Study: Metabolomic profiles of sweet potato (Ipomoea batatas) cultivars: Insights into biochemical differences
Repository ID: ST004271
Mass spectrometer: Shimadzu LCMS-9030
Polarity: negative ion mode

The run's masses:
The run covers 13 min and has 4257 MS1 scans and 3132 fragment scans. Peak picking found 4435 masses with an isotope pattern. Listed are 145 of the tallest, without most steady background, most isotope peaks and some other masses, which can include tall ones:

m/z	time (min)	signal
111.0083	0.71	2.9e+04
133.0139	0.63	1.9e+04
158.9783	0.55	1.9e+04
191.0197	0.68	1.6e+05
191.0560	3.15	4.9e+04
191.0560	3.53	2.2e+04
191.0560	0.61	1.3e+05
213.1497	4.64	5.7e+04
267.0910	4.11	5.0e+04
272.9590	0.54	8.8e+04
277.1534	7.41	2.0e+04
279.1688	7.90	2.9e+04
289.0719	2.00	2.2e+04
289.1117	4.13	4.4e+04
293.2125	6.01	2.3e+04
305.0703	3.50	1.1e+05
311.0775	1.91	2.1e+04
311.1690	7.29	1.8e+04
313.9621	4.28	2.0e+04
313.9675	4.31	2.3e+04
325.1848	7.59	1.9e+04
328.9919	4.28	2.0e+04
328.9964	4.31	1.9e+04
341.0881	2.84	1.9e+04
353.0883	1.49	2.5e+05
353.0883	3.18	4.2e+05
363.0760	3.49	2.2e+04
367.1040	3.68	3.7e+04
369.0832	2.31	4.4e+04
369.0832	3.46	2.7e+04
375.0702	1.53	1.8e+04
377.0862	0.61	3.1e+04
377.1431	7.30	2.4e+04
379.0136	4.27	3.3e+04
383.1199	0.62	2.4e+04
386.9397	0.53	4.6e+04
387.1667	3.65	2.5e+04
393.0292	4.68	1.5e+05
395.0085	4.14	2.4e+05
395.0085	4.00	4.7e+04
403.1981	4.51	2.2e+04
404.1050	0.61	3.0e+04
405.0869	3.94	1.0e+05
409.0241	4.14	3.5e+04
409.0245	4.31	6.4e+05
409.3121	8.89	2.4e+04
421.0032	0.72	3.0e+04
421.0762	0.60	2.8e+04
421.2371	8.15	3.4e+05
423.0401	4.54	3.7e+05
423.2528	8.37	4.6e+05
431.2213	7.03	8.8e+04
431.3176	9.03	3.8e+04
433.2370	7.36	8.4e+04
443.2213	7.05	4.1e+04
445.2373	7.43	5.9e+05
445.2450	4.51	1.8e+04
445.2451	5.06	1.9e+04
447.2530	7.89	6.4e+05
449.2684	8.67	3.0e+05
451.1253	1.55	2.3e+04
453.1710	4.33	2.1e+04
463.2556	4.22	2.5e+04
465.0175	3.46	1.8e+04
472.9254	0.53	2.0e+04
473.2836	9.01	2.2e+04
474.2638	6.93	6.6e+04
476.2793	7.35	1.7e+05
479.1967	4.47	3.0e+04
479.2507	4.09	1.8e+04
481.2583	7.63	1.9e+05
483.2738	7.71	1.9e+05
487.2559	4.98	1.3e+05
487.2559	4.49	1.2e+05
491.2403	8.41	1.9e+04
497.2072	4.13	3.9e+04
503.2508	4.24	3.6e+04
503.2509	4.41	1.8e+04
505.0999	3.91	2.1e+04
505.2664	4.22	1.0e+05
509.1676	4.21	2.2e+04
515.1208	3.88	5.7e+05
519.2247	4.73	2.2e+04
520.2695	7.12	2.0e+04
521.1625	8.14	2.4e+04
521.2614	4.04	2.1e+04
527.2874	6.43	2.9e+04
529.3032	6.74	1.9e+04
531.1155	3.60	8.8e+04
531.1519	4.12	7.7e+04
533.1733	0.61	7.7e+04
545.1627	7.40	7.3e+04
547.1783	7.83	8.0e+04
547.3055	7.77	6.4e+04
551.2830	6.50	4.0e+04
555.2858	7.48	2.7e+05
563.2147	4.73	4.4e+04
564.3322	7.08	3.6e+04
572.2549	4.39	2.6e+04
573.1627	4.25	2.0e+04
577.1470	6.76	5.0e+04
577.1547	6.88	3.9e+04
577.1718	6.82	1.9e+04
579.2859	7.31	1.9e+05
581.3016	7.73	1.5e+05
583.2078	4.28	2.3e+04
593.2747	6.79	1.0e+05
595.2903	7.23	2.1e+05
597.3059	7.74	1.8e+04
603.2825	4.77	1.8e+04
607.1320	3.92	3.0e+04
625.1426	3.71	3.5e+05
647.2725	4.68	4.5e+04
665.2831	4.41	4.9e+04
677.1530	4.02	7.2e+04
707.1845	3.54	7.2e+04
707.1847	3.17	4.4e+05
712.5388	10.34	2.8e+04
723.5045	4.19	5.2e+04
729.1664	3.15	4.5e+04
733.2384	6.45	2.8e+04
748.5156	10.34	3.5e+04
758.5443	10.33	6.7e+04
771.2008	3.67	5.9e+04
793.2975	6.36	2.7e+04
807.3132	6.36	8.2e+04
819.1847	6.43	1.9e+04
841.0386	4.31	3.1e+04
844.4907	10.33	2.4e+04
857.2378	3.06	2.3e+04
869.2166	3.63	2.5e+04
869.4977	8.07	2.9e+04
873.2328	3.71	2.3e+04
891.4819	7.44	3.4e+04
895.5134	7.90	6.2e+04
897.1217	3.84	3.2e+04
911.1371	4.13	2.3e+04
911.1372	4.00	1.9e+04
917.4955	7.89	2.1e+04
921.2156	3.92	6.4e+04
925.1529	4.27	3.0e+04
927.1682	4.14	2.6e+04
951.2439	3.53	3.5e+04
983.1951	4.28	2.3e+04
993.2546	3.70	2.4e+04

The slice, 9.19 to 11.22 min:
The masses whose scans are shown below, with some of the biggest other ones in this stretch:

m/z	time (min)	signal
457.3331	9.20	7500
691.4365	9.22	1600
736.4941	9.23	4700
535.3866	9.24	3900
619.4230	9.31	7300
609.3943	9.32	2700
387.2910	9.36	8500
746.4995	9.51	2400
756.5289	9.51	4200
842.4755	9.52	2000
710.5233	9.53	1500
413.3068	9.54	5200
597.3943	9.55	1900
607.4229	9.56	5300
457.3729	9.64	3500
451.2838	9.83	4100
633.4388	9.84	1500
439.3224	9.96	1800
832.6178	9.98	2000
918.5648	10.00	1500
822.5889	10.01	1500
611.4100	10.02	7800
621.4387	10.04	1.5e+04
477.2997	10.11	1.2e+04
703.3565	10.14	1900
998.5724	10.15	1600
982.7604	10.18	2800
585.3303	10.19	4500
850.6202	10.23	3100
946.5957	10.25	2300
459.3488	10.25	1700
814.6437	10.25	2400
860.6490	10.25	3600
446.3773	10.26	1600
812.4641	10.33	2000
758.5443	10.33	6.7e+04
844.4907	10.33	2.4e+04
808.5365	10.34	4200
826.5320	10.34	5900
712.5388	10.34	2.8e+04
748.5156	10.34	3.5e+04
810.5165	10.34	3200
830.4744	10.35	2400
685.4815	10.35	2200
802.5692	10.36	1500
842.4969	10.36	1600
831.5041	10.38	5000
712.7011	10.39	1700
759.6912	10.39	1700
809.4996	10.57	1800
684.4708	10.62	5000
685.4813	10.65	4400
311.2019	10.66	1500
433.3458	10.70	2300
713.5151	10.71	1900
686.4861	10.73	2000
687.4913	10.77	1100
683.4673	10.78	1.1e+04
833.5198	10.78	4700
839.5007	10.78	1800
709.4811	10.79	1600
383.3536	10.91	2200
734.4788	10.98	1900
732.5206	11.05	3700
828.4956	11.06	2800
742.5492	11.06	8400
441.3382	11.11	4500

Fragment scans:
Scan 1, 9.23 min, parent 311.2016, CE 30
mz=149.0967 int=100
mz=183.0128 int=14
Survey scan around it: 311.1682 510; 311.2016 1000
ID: Ion C21H27O2-, likely [M-H]- of C21H28O2; structure open. Likely class: Benzene and substituted derivatives.
Possible structures for C21H28O2 [M-H]- (probability):
- 0.10 2-[(3,5-diethyl-2-hydroxyphenyl)methyl]-4,6-diethylphenol, CCc1cc(CC)c(O)c(Cc2cc(CC)cc(CC)c2O)c1
- 0.07 Cc1cc(Cc2cc(C)c(C(C)C)cc2O)c(O)cc1C(C)C
- 0.06 2-tert-butyl-6-[(3-tert-butyl-2-hydroxyphenyl)methyl]phenol, CC(C)(C)c1cccc(Cc2cccc(C(C)(C)C)c2O)c1O
- 0.06 4-tert-butyl-2-[(5-tert-butyl-2-hydroxyphenyl)methyl]phenol, CC(C)(C)c1ccc(O)c(Cc2cc(C(C)(C)C)ccc2O)c1
- 0.71 something else
Peak formulas, by exact mass:
- m/z 149.0967 C10H13O-

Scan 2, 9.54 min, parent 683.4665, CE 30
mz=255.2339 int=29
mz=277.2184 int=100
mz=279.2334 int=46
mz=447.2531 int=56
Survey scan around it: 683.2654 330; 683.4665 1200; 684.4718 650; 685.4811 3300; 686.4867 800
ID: Ion C38H68O8P-, likely [M-H]- of C38H69O8P; structure open. Likely class: Glycerophospholipids.
Possible structures for C38H69O8P [M-H]- (probability):
- 0.28 CCC=CCC=CCC=CCCCCCCCC(=O)OC(COC(=O)CCCCCCCCCCCCCCC)COP(=O)(O)OC
- 0.04 CCC=CCC=CCC=CCCCCCCCC(=O)OCC(COP(=O)(O)OC)OC(=O)CCCCCCCCCCCCCCC (in silico)
- 0.68 something else
Peak formulas, by exact mass:
- m/z 447.2531 C22H40O7P-
- m/z 279.2334 C18H31O2-
- m/z 277.2184 C18H29O2-
- m/z 255.2339 C16H31O2-

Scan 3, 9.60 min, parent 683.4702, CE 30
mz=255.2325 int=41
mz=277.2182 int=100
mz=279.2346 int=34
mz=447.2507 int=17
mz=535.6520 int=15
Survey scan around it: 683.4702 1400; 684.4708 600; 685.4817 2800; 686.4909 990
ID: Ion C38H68O8P-, likely [M-H]- of C38H69O8P; structure open. Likely class: Glycerophospholipids.
Possible structures for C38H69O8P [M-H]- (probability):
- 0.28 CCC=CCC=CCC=CCCCCCCCC(=O)OC(COC(=O)CCCCCCCCCCCCCCC)COP(=O)(O)OC
- 0.04 CCC=CCC=CCC=CCCCCCCCC(=O)OCC(COP(=O)(O)OC)OC(=O)CCCCCCCCCCCCCCC (in silico)
- 0.68 something else
Peak formulas, by exact mass:
- m/z 447.2507 C22H40O7P-
- m/z 277.2182 C18H29O2-
- m/z 255.2325 C16H31O2-

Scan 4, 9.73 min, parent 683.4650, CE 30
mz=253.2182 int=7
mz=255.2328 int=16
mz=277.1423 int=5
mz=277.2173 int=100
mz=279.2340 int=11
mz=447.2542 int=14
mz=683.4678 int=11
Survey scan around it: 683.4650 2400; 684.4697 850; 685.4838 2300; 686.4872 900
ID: Ion C38H68O8P-, likely [M-H]- of C38H69O8P; structure open. Likely class: Glycerophospholipids.
Possible structures for C38H69O8P [M-H]- (probability):
- 0.28 CCC=CCC=CCC=CCCCCCCCC(=O)OC(COC(=O)CCCCCCCCCCCCCCC)COP(=O)(O)OC
- 0.04 CCC=CCC=CCC=CCCCCCCCC(=O)OCC(COP(=O)(O)OC)OC(=O)CCCCCCCCCCCCCCC (in silico)
- 0.68 something else
Peak formulas, by exact mass:
- m/z 683.4678 C38H68O8P- (precursor)
- m/z 279.2340 C18H31O2-
- m/z 277.2173 C18H29O2-
- m/z 255.2328 C16H31O2-
- m/z 253.2182 C16H29O2-

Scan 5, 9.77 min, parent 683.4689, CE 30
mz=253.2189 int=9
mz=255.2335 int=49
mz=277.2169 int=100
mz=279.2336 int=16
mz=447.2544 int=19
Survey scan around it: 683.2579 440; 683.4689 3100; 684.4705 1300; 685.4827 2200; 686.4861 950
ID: Ion C38H68O8P-, likely [M-H]- of C38H69O8P; structure open. Likely class: Glycerophospholipids.
Possible structures for C38H69O8P [M-H]- (probability):
- 0.28 CCC=CCC=CCC=CCCCCCCCC(=O)OC(COC(=O)CCCCCCCCCCCCCCC)COP(=O)(O)OC
- 0.04 CCC=CCC=CCC=CCCCCCCCC(=O)OCC(COP(=O)(O)OC)OC(=O)CCCCCCCCCCCCCCC (in silico)
- 0.68 something else
Peak formulas, by exact mass:
- m/z 279.2336 C18H31O2-
- m/z 277.2169 C18H29O2-
- m/z 255.2335 C16H31O2-

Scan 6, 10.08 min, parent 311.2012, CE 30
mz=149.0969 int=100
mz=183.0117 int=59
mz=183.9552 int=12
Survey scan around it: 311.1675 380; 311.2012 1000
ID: Tentative composition C21H27O2-.
Peak formulas, by exact mass:
- m/z 149.0969 C10H13O-

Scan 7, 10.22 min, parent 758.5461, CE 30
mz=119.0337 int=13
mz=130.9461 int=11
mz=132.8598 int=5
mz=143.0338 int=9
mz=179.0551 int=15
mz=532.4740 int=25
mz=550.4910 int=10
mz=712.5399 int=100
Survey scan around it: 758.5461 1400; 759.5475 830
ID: Tentative composition C41H76NO11-. This ion alone may not settle the call.
Peak formulas, by exact mass:
- m/z 712.5399 C40H74NO9- (CH2O2 lost)
- m/z 532.4740 C34H62NO3-
- m/z 179.0551 C6H11O6-
- m/z 143.0338 C6H7O4-

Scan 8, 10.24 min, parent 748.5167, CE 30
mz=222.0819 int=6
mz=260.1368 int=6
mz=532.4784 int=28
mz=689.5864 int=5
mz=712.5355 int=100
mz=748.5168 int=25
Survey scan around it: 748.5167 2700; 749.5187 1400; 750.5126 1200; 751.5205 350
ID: Elutes with scan 7, and together they fit one molecule, C40H75NO9, as [M+HCOO]- there and [M+Cl]- here. Tentatively the lipid HexCer 34:2;O3 (C40H75NO9, [M+Cl]-). This ion alone may not settle the call.
Peak formulas, by exact mass:
- m/z 748.5168 C40H75ClNO9- (precursor)
- m/z 712.5355 C40H74NO9- (HCl lost)
- m/z 532.4784 C36H65Cl-•

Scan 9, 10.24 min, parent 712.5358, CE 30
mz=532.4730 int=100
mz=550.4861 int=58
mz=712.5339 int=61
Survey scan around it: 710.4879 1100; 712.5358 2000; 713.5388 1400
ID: Appears at about the same time as scan 8, and the two masses fit one molecule, C40H75NO9, as [M+Cl]- there and [M-H]- here. That would make the ion C40H74NO9-.
Peak formulas, by exact mass:
- m/z 712.5339 C40H74NO9- (precursor)
- m/z 550.4861 C34H64NO4-
- m/z 532.4730 C34H62NO3-

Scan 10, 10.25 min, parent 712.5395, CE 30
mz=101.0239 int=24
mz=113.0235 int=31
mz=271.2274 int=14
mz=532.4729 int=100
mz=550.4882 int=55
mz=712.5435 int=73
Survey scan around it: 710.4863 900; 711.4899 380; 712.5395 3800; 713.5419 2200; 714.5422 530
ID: Appears at about the same time as scan 8, and together they fit one molecule, C40H75NO9, as [M+Cl]- there and [M-H]- here. From this scan alone: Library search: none. No confident formula. Precursor loses C6H12O6 to 532.4729. Fragments with one fitting formula: 113.0235 C5H5O3-, 101.0239 C4H5O3-. Possible markers: 113.0235 (hexuronic acid or hexose fragment).

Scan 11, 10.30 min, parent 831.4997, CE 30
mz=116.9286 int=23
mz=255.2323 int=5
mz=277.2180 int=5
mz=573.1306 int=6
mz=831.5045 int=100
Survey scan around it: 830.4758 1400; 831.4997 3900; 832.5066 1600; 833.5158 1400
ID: The ion is C43H76O13P-. This scan alone may not settle the call.

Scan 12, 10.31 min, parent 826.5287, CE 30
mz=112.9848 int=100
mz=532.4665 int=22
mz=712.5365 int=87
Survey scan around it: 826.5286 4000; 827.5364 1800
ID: Appears at about the same time as scan 8, and together they fit one molecule, C40H75NO9, as [M+Cl]- there and [M+CF3COO]- here. Going by this scan only: The ion is C42H77NNaO13-. This ion alone may not settle the call.
Peak formulas, by exact mass:
- m/z 112.9848 C2H2NaO4-

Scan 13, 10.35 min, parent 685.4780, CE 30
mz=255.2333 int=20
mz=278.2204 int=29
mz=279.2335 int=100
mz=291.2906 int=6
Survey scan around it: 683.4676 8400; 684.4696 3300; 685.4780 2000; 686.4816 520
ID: Tentatively the lipid PA 35:2 (C38H71O8P, [M-H]-).
Peak formulas, by exact mass:
- m/z 279.2335 C18H31O2-
- m/z 255.2333 C16H31O2-

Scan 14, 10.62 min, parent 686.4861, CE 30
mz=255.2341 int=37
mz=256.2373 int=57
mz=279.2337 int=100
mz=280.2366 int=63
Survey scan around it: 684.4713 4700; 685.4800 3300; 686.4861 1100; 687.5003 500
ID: The ion is C38H70O8P-. The selected precursor is its M+1 isotope peak.

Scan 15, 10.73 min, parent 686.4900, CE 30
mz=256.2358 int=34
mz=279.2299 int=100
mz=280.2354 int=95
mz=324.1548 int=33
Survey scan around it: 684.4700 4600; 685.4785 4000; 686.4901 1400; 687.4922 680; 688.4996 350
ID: The ion is C38H70O8P-. The selected precursor is its M+1 isotope peak.

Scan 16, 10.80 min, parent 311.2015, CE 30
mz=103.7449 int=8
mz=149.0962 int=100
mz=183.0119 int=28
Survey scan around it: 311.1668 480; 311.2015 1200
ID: Ion C21H27O2-, likely [M-H]- of C21H28O2; structure open. Likely class: Benzene and substituted derivatives.
Possible structures for C21H28O2 [M-H]- (probability):
- 0.10 2-[(3,5-diethyl-2-hydroxyphenyl)methyl]-4,6-diethylphenol, CCc1cc(CC)c(O)c(Cc2cc(CC)cc(CC)c2O)c1
- 0.07 Cc1cc(Cc2cc(C)c(C(C)C)cc2O)c(O)cc1C(C)C
- 0.06 2-tert-butyl-6-[(3-tert-butyl-2-hydroxyphenyl)methyl]phenol, CC(C)(C)c1cccc(Cc2cccc(C(C)(C)C)c2O)c1O
- 0.06 4-tert-butyl-2-[(5-tert-butyl-2-hydroxyphenyl)methyl]phenol, CC(C)(C)c1ccc(O)c(Cc2cc(C(C)(C)C)ccc2O)c1
- 0.71 something else
Peak formulas, by exact mass:
- m/z 149.0962 C10H13O-

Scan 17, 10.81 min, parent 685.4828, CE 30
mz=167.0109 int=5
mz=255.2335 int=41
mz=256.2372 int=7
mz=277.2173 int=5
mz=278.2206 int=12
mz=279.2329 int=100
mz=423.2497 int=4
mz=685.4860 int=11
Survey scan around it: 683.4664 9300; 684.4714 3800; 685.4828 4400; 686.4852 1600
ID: Tentatively the lipid PA 35:2 (C38H71O8P, [M-H]-).
Peak formulas, by exact mass:
- m/z 685.4860 C38H70O8P- (precursor)
- m/z 423.2497 C20H40O7P-
- m/z 279.2329 C18H31O2-
- m/z 277.2173 C18H29O2-
- m/z 255.2335 C16H31O2-
- m/z 167.0109 C4H8O5P-

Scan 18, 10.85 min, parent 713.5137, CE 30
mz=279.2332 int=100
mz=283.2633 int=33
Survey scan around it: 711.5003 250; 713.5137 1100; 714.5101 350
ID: Lipid PA 37:2 (C40H75O8P, [M-H]-); chains and positions are not fixed.
Peak formulas, by exact mass:
- m/z 283.2633 C18H35O2-
- m/z 279.2332 C18H31O2-

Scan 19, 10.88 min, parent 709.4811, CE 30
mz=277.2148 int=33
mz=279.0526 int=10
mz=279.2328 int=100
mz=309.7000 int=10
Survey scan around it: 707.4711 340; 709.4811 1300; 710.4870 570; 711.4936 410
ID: Ion C40H70O8P-, likely [M-H]- of C40H71O8P; structure open. Likely class: Glycerophospholipids. This scan alone may not settle the call.
Possible structures for C40H71O8P [M-H]- (probability):
- 0.23 CCC=CCC=CCC=CCCCCCCCC(=O)OC(COC(=O)CCCCCCCC=CCCCCCCCC)COP(=O)(O)OC
- 0.06 CCC=CCC=CCC=CCCCCCCCCCC(=O)OC(COC(=O)CCCCCCCC=CCCCCCC)COP(=O)(O)OC
- 0.06 CCCCC=CCC=CCCCCCCCC(=O)OCC(COP(=O)(O)OCC)OC(=O)CCCCCCCC=CCC=CCCCCC
- 0.04 CCCC=CCC=CCCCCCCCC(=O)OCC(COP(=O)(O)OCCC)OC(=O)CCCCCCCC=CCC=CCCCCC
- 0.61 something else
Peak formulas, by exact mass:
- m/z 279.2328 C18H31O2-

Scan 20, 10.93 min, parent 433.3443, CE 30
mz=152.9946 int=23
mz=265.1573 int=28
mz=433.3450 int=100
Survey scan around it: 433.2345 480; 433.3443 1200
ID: Tentative composition C24H50O4P-. Likely class: Organic phosphoric acids and derivatives.
Possible structures for C24H51O4P [M-H]- (probability):
- 0.46 didodecyl hydrogen phosphate, CCCCCCCCCCCCOP(=O)(O)OCCCCCCCCCCCC
- 0.54 something else
Peak formulas, by exact mass:
- m/z 433.3450 C24H50O4P- (precursor)
- m/z 265.1573 C12H26O4P-

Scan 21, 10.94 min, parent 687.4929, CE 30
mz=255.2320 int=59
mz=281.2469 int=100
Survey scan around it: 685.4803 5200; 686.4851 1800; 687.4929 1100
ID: Ion C38H72O8P-, likely [M-H]- of C38H73O8P; structure open. Likely class: Glycerophospholipids.
Peak formulas, by exact mass:
- m/z 281.2469 C18H33O2-
- m/z 255.2320 C16H31O2-

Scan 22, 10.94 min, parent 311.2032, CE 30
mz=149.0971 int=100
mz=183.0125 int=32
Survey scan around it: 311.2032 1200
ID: Ion C21H27O2-, likely [M-H]- of C21H28O2; structure open. Likely class: Benzene and substituted derivatives.
Possible structures for C21H28O2 [M-H]- (probability):
- 0.10 2-[(3,5-diethyl-2-hydroxyphenyl)methyl]-4,6-diethylphenol, CCc1cc(CC)c(O)c(Cc2cc(CC)cc(CC)c2O)c1
- 0.07 Cc1cc(Cc2cc(C)c(C(C)C)cc2O)c(O)cc1C(C)C
- 0.06 2-tert-butyl-6-[(3-tert-butyl-2-hydroxyphenyl)methyl]phenol, CC(C)(C)c1cccc(Cc2cccc(C(C)(C)C)c2O)c1O
- 0.06 4-tert-butyl-2-[(5-tert-butyl-2-hydroxyphenyl)methyl]phenol, CC(C)(C)c1ccc(O)c(Cc2cc(C(C)(C)C)ccc2O)c1
- 0.71 something else
Peak formulas, by exact mass:
- m/z 149.0971 C10H13O-

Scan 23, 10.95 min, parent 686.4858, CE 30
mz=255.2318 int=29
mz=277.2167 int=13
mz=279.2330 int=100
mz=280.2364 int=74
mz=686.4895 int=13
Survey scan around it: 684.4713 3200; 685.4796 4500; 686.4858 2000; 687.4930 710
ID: [M-H]- of C38H71O8P; probably CCCCCC=CCC=CCCCCCCCC(=O)OC(COC(=O)CCCCCCCCCCCCCCC)COP(=O)(O)OC or a near isomer. Likely class: Glycerophospholipids. The selected precursor is its M+1 isotope peak.

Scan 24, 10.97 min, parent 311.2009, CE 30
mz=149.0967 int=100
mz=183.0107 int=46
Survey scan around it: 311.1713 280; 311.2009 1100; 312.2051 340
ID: Ion C21H27O2-, likely [M-H]- of C21H28O2; structure open. Likely class: Benzene and substituted derivatives.
Possible structures for C21H28O2 [M-H]- (probability):
- 0.10 2-[(3,5-diethyl-2-hydroxyphenyl)methyl]-4,6-diethylphenol, CCc1cc(CC)c(O)c(Cc2cc(CC)cc(CC)c2O)c1
- 0.07 Cc1cc(Cc2cc(C)c(C(C)C)cc2O)c(O)cc1C(C)C
- 0.06 2-tert-butyl-6-[(3-tert-butyl-2-hydroxyphenyl)methyl]phenol, CC(C)(C)c1cccc(Cc2cccc(C(C)(C)C)c2O)c1O
- 0.06 4-tert-butyl-2-[(5-tert-butyl-2-hydroxyphenyl)methyl]phenol, CC(C)(C)c1ccc(O)c(Cc2cc(C(C)(C)C)ccc2O)c1
- 0.71 something else
Peak formulas, by exact mass:
- m/z 149.0967 C10H13O-

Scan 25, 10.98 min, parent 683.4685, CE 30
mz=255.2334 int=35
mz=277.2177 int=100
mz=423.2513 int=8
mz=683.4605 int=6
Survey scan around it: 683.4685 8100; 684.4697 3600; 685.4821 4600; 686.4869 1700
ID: Ion C38H68O8P-, likely [M-H]- of C38H69O8P; structure open. Likely class: Glycerophospholipids.
Possible structures for C38H69O8P [M-H]- (probability):
- 0.28 CCC=CCC=CCC=CCCCCCCCC(=O)OC(COC(=O)CCCCCCCCCCCCCCC)COP(=O)(O)OC
- 0.04 CCC=CCC=CCC=CCCCCCCCC(=O)OCC(COP(=O)(O)OC)OC(=O)CCCCCCCCCCCCCCC (in silico)
- 0.68 something else
Peak formulas, by exact mass:
- m/z 683.4605 C38H68O8P- (precursor)
- m/z 423.2513 C20H40O7P-
- m/z 277.2177 C18H29O2-
- m/z 255.2334 C16H31O2-

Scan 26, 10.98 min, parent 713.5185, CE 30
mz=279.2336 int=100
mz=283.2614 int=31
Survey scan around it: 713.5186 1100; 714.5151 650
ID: Likely the lipid PA 37:2 (C40H75O8P, [M-H]-). This scan alone may not settle the call.
Peak formulas, by exact mass:
- m/z 279.2336 C18H31O2-

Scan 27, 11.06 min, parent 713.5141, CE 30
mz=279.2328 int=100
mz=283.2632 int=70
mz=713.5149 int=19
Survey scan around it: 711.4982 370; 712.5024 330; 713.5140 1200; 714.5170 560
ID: Lipid PA 37:2 (C40H75O8P, [M-H]-); chains and positions are not fixed.
Peak formulas, by exact mass:
- m/z 713.5149 C40H74O8P- (precursor)
- m/z 283.2632 C18H35O2-
- m/z 279.2328 C18H31O2-

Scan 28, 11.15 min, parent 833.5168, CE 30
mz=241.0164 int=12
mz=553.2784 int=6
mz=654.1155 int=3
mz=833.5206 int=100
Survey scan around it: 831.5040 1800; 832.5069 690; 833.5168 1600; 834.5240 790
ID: The ion is C43H78O13P-. This scan alone may not settle the call.

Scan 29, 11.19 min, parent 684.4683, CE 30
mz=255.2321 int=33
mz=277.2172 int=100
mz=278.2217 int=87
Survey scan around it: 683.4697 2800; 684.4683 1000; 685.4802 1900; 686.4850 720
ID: Likely the lipid PA 35:3 (C38H69O8P, [M-H]-). The selected precursor is its M+1 isotope peak.

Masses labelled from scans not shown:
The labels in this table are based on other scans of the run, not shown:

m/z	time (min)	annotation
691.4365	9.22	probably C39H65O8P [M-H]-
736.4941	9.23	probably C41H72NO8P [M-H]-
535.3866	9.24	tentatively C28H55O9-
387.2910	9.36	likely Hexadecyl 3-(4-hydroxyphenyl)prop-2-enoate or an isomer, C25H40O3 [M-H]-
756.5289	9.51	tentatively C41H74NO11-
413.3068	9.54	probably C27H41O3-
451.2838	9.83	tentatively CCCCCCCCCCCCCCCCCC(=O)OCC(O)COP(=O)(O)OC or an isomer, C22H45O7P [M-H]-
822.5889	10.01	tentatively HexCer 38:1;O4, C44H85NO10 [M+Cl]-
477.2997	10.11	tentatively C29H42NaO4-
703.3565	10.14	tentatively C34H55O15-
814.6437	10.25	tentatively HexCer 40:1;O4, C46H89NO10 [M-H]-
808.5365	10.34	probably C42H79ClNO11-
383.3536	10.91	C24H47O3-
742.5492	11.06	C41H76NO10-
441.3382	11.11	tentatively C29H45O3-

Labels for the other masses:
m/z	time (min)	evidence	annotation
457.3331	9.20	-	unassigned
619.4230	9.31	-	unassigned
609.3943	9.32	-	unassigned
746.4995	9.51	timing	probably [M+Cl]- of the molecule that gives 756.5289 (tentatively C40H73NO9)
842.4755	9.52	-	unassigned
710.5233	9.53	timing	probably [M-H]- of the molecule that gives 756.5289 (tentatively C40H73NO9)
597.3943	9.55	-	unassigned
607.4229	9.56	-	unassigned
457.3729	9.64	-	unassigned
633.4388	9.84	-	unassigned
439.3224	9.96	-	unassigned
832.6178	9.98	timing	probably [M+HCOO]- of the molecule that gives 822.5889 (tentatively HexCer 38:1;O4)
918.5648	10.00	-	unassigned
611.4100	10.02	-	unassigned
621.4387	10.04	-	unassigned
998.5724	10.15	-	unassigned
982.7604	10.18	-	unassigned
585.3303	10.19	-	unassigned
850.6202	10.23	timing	probably [M+Cl]- of the molecule that gives 814.6437 (tentatively HexCer 40:1;O4)
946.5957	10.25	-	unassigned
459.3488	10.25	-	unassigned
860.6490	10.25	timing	probably [M+HCOO]- of the molecule that gives 814.6437 (tentatively HexCer 40:1;O4)
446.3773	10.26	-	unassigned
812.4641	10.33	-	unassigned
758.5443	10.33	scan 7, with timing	probably [M+HCOO]- of the molecule that gives 748.5156 (tentatively HexCer 34:2;O3)
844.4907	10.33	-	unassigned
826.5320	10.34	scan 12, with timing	probably C42H77NNaO13-, though it may just be [M+CF3COO]- of the molecule that gives 748.5156 (tentatively HexCer 34:2;O3)
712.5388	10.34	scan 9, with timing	probably [M-H]- of the molecule that gives 748.5156 (tentatively HexCer 34:2;O3)
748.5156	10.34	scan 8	tentatively HexCer 34:2;O3, C40H75NO9 [M+Cl]-
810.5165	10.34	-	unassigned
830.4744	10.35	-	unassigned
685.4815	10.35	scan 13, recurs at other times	tentatively PA 35:2, C38H71O8P [M-H]- (perhaps background, or a peak's tail)
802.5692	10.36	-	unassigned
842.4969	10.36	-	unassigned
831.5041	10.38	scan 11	probably C43H76O13P-
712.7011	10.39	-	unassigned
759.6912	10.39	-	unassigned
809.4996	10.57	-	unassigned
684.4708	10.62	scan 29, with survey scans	probably an isotope peak of 683.4673
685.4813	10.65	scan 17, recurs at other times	tentatively PA 35:2, C38H71O8P [M-H]- (perhaps background, or a peak's tail)
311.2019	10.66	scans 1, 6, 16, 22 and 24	probably C21H28O2 [M-H]-
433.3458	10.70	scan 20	tentatively C24H50O4P-
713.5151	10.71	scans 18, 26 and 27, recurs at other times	PA 37:2, C40H75O8P [M-H]- (perhaps background, or a peak's tail)
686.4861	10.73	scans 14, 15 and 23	perhaps an isotope peak of C38H70O8P-
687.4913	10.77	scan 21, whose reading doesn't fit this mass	unassigned
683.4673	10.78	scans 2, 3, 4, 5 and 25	probably C38H69O8P [M-H]-
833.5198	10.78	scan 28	probably C43H78O13P-
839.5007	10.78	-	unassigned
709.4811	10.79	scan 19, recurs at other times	probably C40H71O8P [M-H]- (perhaps background, or a peak's tail)
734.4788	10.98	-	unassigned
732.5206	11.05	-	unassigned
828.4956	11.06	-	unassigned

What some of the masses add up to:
- At 9.51 min, 3 masses probably come from one molecule, C40H73NO9: 756.5289 [M+HCOO]-, 710.5233 [M-H]- and 746.4995 [M+Cl]-.
- At 10.01 min, 2 masses probably come from one molecule, tentatively HexCer 38:1;O4 (C44H85NO10): 822.5889 [M+Cl]- and 832.6178 [M+HCOO]-.
- At 10.25 min, 3 masses probably come from one molecule, tentatively HexCer 40:1;O4 (C46H89NO10): 814.6437 [M-H]-, 860.6490 [M+HCOO]- and 850.6202 [M+Cl]-.
- At 10.34 min, 3 masses probably come from one molecule, tentatively HexCer 34:2;O3 (C40H75NO9): 748.5156 [M+Cl]-, 712.5388 [M-H]- and 758.5443 [M+HCOO]-.